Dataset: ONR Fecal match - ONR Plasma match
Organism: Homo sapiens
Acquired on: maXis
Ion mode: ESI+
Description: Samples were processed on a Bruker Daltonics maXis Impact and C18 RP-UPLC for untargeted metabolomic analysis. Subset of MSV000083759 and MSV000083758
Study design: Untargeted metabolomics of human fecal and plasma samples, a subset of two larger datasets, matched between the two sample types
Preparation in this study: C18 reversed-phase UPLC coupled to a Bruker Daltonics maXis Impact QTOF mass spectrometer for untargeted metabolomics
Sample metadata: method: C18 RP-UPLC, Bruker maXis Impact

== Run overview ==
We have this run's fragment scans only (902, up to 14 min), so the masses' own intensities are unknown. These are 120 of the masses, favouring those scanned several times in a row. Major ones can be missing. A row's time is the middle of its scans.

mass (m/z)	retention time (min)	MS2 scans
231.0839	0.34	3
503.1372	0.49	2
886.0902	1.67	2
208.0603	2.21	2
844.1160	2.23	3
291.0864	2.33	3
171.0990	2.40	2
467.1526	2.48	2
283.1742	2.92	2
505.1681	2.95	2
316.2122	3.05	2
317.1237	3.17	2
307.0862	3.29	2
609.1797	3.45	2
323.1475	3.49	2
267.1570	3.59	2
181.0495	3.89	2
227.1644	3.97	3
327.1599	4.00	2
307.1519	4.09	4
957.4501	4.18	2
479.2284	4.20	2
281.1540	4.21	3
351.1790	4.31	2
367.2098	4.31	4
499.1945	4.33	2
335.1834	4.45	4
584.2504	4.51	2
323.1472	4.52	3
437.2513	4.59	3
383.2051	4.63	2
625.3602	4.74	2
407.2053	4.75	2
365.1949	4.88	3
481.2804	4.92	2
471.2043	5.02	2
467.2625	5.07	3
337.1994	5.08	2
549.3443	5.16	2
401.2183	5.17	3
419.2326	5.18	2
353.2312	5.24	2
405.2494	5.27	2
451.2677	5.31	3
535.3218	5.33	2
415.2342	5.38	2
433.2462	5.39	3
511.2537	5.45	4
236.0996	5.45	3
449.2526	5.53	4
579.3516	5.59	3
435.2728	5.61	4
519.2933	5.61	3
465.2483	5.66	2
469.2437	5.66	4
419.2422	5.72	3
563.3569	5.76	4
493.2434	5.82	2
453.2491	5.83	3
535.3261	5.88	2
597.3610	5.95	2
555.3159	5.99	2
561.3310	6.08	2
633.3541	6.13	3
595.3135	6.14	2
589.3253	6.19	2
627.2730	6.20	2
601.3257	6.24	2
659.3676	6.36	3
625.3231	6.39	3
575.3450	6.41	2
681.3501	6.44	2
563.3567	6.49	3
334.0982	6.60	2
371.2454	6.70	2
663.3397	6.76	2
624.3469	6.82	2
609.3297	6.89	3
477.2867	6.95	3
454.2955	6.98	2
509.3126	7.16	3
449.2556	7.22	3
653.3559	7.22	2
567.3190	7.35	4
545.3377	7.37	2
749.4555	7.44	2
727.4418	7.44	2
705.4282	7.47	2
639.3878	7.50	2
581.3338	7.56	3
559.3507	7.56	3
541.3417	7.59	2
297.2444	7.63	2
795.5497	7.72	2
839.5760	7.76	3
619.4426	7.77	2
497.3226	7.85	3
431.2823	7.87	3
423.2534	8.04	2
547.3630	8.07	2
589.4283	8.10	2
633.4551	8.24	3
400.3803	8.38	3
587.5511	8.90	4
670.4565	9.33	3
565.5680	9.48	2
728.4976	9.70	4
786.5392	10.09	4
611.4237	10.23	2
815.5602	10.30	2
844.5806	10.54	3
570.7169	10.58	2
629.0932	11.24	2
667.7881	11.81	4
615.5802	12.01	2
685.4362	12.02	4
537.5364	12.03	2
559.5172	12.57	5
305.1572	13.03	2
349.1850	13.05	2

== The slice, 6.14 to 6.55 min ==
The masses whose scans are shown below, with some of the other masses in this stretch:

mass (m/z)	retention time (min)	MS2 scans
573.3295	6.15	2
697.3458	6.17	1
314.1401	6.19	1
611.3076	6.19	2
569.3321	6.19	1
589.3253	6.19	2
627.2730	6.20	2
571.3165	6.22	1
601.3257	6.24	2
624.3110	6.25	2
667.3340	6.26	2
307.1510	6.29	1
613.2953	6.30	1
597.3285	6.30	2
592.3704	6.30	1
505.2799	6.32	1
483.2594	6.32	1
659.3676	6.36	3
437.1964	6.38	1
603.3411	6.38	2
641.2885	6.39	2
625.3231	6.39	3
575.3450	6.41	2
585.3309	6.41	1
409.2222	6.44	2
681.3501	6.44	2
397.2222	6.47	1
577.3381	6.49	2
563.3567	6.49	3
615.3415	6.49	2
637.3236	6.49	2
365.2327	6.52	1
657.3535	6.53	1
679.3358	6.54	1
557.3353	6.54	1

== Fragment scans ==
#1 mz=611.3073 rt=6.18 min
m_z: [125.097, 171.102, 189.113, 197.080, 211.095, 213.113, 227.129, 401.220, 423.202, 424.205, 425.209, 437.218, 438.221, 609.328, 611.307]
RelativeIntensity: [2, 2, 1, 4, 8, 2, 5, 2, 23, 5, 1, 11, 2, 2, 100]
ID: Best ion formula, uncertain: C29H48NaO12+.
Assigned peaks:
611.307: precursor
401.220: C20H33O8+
227.129: C12H19O4+
213.113: C11H17O4+
197.080: C10H13O4+
189.113: C9H17O4+
171.102: C9H15O3+
125.097: C8H13O+

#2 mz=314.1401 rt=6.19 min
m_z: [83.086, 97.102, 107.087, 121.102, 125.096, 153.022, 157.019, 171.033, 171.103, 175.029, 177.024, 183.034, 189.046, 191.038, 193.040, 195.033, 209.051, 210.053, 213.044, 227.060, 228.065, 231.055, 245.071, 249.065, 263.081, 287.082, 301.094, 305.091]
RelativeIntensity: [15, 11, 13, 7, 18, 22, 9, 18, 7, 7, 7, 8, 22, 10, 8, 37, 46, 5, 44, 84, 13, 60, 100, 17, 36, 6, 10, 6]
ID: Low-mass fragments fit 121.102 C9H13+, 107.087 C8H11+, 83.086 C6H11+.

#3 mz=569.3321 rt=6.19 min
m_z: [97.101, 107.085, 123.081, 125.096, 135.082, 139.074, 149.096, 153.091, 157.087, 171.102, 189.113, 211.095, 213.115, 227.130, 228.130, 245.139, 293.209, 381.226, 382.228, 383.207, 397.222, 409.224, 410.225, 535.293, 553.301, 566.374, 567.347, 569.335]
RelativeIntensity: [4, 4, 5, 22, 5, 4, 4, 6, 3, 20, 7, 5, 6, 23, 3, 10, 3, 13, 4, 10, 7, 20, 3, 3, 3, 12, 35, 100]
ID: Low-mass fragments fit 107.085 C8H11+, 97.101 C7H13+.

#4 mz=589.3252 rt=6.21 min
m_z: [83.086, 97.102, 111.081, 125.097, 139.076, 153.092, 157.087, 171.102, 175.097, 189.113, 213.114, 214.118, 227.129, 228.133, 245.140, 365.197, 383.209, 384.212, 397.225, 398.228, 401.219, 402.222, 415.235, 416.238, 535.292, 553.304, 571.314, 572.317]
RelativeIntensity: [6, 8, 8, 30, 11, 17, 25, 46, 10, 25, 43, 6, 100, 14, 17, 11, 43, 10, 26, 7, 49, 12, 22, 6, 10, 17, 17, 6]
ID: Best ion formula, uncertain: C29H49O12+.
Assigned peaks:
571.314: C29H47O11+ (H2O lost)
553.304: C29H45O10+ (2 H2O lost)
535.292: C29H43O9+ (3 H2O lost)
415.235: C21H35O8+
401.219: C20H33O8+
397.225: C21H33O7+
383.209: C20H31O7+
365.197: C20H29O6+
227.129: C12H19O4+
213.114: C11H17O4+
189.113: C9H17O4+
175.097: C8H15O4+
171.102: C9H15O3+
157.087: C8H13O3+
153.092: C9H13O2+
139.076: C8H11O2+
125.097: C8H13O+
111.081: C7H11O+
97.102: C7H13+
83.086: C6H11+

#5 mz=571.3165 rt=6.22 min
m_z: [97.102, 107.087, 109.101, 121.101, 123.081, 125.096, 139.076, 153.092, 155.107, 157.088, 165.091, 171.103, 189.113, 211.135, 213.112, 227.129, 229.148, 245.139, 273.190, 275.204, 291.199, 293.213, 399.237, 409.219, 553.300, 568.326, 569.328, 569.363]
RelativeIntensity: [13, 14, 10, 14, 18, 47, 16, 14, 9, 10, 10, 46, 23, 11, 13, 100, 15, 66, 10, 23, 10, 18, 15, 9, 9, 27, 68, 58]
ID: Low-mass fragments fit 139.076 C8H11O2+, 121.101 C9H13+, 97.102 C7H13+.

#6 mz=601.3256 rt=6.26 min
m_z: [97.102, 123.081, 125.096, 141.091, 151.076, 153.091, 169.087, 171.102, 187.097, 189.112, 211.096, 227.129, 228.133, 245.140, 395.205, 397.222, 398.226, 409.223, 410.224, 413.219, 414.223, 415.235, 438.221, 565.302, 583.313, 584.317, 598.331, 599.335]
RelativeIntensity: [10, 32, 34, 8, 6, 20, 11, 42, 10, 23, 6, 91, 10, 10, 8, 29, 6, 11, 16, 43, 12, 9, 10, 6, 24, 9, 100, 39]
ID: Best ion formula, uncertain: C30H49O12+.
Assigned peaks:
583.313: C30H47O11+ (H2O lost)
565.302: C30H45O10+ (2 H2O lost)
415.235: C21H35O8+
413.219: C21H33O8+
409.223: C22H33O7+
397.222: C21H33O7+
395.205: C21H31O7+
245.140: C12H21O5+
227.129: C12H19O4+
211.096: C11H15O4+
189.112: C9H17O4+
187.097: C9H15O4+
171.102: C9H15O3+
153.091: C9H13O2+
151.076: C9H11O2+
141.091: C8H13O2+
125.096: C8H13O+
123.081: C8H11O+
97.102: C7H13+

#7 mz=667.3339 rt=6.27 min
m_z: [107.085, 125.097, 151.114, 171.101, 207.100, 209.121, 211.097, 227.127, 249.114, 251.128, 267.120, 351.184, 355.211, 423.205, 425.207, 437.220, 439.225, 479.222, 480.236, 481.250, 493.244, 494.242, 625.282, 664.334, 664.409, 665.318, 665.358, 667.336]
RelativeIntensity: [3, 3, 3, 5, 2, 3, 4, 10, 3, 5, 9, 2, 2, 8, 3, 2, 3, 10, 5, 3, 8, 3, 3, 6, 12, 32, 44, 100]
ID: Low-mass fragments fit 125.097 C8H13O+, 107.085 C8H11+.

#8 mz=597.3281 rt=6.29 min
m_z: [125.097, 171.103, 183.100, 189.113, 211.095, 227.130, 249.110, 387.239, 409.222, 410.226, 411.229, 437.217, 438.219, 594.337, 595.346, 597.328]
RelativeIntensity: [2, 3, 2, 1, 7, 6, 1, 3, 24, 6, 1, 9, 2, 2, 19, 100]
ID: Best ion formula, uncertain: C29H50NaO11+.
Assigned peaks:
597.328: precursor
437.217: C21H34NaO8+
387.239: C20H35O7+
189.113: C9H17O4+
171.103: C9H15O3+
125.097: C8H13O+

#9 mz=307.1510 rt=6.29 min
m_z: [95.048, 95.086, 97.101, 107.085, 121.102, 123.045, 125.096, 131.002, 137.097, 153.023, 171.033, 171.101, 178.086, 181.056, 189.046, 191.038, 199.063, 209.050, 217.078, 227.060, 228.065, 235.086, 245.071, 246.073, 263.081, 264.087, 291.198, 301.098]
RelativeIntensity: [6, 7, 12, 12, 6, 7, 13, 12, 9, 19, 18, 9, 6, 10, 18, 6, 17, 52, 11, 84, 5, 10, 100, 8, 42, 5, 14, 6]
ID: Reads as calcium adduct ion (CaC12H29NO3S+).

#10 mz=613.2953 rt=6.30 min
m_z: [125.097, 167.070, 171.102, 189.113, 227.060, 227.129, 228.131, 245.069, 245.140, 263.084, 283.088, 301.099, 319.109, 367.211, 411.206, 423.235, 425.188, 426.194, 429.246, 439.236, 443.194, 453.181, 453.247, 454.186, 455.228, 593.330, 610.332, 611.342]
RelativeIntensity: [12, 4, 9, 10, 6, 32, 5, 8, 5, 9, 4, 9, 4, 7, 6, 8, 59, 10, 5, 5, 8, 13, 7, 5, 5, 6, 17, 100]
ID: Best ion formula, uncertain: C29H50KO11+. This ion alone may not settle the call. Much of the strong signal is not assigned to this ion.

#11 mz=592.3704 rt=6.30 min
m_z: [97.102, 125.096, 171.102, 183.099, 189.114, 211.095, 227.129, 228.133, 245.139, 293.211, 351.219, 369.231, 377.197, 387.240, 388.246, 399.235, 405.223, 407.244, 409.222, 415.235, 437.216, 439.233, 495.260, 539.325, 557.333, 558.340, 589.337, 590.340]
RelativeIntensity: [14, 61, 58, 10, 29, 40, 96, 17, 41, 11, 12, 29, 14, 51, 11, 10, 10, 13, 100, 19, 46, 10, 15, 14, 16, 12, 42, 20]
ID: Composition C29H54NO11+; not identified further. This ion alone may not settle the call.
Assigned peaks:
557.333: C29H49O10+ (H2O + NH3 lost)
539.325: C29H47O9+ (2 H2O + NH3 lost)
415.235: C21H35O8+
399.235: C21H35O7+
387.240: C20H35O7+
293.211: C18H29O3+
245.139: C12H21O5+
227.129: C12H19O4+
211.095: C11H15O4+
171.102: C9H15O3+
125.096: C8H13O+
97.102: C7H13+

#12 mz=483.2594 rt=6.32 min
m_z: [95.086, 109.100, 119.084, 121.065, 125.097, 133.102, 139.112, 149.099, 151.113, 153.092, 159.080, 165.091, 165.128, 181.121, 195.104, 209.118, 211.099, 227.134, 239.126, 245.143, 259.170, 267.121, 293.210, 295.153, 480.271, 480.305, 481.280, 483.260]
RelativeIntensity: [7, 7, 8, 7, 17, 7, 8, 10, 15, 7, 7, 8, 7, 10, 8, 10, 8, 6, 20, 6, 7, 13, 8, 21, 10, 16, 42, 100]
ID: Likely formula C23H40O9 ([M+Na]+, ion C23H40NaO9+).
Assigned peaks:
483.260: precursor
259.170: C17H23O2+
209.118: C12H17O3+
165.128: C11H17O+
165.091: C10H13O2+
159.080: C11H11O+
153.092: C9H13O2+
139.112: C9H15O+
133.102: C10H13+
125.097: C8H13O+
121.065: C8H9O+
109.100: C8H13+
95.086: C7H11+

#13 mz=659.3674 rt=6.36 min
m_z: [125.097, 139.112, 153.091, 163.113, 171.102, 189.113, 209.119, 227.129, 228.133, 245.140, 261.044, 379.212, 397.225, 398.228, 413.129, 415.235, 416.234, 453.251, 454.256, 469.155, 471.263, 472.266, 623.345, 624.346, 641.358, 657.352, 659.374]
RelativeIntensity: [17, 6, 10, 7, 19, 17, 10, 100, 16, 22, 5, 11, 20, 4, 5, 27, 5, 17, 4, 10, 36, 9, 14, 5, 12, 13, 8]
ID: Precursor loses H2O to 641.358, 2 H2O to 623.345. Formula candidates: C39H51N2O7+, score 0.08.

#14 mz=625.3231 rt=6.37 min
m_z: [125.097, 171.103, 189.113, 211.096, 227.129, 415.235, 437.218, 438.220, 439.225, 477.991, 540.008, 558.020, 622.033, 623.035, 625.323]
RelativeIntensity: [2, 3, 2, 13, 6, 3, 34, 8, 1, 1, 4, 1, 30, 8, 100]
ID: Best ion formula, uncertain: C30H50NaO12+.

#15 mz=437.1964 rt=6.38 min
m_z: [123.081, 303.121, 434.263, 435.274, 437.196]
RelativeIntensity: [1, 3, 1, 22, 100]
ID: Best ion formula, uncertain: C24H30NaO6+. This scan alone may not settle the call.

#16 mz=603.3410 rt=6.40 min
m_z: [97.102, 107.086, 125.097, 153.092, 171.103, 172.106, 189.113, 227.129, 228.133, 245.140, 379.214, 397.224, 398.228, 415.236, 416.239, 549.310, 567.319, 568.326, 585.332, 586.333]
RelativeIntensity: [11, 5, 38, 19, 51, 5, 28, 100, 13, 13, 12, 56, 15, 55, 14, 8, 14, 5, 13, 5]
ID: Best ion formula, uncertain: C30H51O12+.
Assigned peaks:
567.319: C30H47O10+ (2 H2O lost)
549.310: C30H45O9+ (3 H2O lost)
415.236: C21H35O8+
397.224: C21H33O7+
379.214: C21H31O6+
227.129: C12H19O4+
189.113: C9H17O4+
171.103: C9H15O3+
153.092: C9H13O2+
125.097: C8H13O+
107.086: C8H11+
97.102: C7H13+

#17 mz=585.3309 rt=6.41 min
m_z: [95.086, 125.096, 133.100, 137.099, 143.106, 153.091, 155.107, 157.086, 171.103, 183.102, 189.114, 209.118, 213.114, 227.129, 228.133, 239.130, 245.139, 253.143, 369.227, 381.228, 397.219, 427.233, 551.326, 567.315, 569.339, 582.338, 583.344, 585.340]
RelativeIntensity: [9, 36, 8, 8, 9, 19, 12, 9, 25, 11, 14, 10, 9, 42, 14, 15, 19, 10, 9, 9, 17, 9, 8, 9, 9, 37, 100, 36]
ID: Low-mass fragments fit 95.086 C7H11+.

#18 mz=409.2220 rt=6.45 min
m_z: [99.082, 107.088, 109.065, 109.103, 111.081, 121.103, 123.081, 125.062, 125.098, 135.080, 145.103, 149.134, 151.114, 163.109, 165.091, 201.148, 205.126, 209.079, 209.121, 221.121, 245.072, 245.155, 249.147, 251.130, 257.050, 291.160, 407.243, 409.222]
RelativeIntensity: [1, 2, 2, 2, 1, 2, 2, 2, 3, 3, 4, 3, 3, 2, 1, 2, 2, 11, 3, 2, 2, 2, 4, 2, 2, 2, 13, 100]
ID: Low-mass fragments fit 111.081 C7H11O+.

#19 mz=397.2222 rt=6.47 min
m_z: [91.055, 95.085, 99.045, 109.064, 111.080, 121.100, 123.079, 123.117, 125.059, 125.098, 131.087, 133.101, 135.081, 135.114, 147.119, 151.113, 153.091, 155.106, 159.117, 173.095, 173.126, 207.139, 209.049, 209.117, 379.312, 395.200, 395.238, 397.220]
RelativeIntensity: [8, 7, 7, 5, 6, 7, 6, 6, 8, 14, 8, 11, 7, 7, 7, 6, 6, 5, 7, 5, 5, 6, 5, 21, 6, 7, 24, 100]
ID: Low-mass fragments fit 159.117 C12H15+, 133.101 C10H13+, 123.117 C9H15+, 91.055 C7H7+. Commonly read as 91.055 (benzyl or tropylium), though other structures fit.

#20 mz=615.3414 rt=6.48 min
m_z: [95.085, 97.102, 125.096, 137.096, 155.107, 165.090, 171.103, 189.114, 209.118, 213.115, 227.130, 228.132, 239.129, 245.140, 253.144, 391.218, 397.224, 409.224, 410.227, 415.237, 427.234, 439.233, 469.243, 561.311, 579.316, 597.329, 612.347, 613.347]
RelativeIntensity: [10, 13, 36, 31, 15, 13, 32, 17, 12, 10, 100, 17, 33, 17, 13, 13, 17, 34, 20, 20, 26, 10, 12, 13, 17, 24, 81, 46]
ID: Precursor loses H2O to 597.329, 3 H2O to 561.311. Low-mass fragments fit 155.107 C9H15O2+, 97.102 C7H13+.

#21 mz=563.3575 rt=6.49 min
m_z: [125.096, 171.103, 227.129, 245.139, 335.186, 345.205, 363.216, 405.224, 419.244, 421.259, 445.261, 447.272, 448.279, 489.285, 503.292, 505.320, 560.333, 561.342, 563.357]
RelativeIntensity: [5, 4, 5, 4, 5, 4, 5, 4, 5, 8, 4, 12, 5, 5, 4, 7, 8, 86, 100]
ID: Formula candidates: C32H51O8+, score 0.86; C33H47N4O4+, score 0.12. If C32H51O8+: fragment formulas: 489.285 C28H41O7+, 447.272 C26H39O6+, 445.261 C26H37O6+, 421.259 C24H37O6+, 419.244 C24H35O6+, 405.224 C23H33O6+, 363.216 C21H31O5+, 345.205 C21H29O4+, 335.186 C19H27O5+, 245.139 C12H21O5+, 227.129 C12H19O4+, 171.103 C9H15O3+, 125.096 C8H13O+.

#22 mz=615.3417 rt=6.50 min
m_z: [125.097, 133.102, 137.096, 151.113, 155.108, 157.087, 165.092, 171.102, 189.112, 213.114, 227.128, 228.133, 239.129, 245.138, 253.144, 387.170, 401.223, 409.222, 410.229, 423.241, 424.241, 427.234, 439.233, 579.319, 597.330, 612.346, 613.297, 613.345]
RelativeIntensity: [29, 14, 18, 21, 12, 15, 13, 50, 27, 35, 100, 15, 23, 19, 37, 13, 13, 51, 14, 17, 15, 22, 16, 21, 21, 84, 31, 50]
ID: Precursor loses H2O to 597.330, 2 H2O to 579.319. Low-mass fragments fit 155.108 C9H15O2+, 151.113 C10H15O+, 125.097 C8H13O+.

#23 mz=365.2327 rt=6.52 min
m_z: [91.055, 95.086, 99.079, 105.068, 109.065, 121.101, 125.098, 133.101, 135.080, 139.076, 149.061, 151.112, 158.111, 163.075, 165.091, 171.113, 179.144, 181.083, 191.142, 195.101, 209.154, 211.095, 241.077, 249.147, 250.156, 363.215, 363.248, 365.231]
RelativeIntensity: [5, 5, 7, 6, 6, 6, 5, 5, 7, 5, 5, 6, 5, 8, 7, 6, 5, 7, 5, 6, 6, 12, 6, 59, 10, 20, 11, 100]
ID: Best ion formula, uncertain: C21H33O5+.
Assigned peaks:
365.231: precursor
249.147: C15H21O3+
211.095: C11H15O4+
209.154: C13H21O2+
195.101: C11H15O3+
191.142: C13H19O+
179.144: C12H19O+
165.091: C10H13O2+
163.075: C10H11O2+
151.112: C10H15O+
139.076: C8H11O2+
135.080: C9H11O+
133.101: C10H13+
121.101: C9H13+
109.065: C7H9O+
95.086: C7H11+
91.055: C7H7+

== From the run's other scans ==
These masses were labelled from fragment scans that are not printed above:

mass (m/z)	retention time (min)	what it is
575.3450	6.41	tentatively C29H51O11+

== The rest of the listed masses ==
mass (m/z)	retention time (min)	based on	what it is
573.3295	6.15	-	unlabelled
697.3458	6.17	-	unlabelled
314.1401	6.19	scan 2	unlabelled
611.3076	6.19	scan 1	tentatively C29H48NaO12+
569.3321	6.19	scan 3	unlabelled
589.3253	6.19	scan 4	tentatively C29H49O12+
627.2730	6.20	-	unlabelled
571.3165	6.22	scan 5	unlabelled
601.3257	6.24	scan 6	tentatively C30H49O12+
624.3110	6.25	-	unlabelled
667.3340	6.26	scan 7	unlabelled
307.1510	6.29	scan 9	probably a calcium adduct ion
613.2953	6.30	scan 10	tentatively C29H50KO11+ (the spectrum may be mixed)
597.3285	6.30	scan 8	tentatively C29H50NaO11+
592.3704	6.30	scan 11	probably C29H54NO11+
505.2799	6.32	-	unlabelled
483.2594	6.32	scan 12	probably C23H40O9 [M+Na]+
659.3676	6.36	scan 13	unlabelled
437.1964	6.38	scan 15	tentatively C24H30NaO6+
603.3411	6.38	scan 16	tentatively C30H51O12+
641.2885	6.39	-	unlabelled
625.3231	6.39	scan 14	tentatively C30H50NaO12+
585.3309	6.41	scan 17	unlabelled
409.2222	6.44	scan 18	unlabelled
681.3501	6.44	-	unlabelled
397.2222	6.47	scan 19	unlabelled
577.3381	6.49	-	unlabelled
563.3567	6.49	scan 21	unlabelled
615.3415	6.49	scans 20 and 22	unlabelled
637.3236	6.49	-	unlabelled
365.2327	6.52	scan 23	tentatively C21H33O5+
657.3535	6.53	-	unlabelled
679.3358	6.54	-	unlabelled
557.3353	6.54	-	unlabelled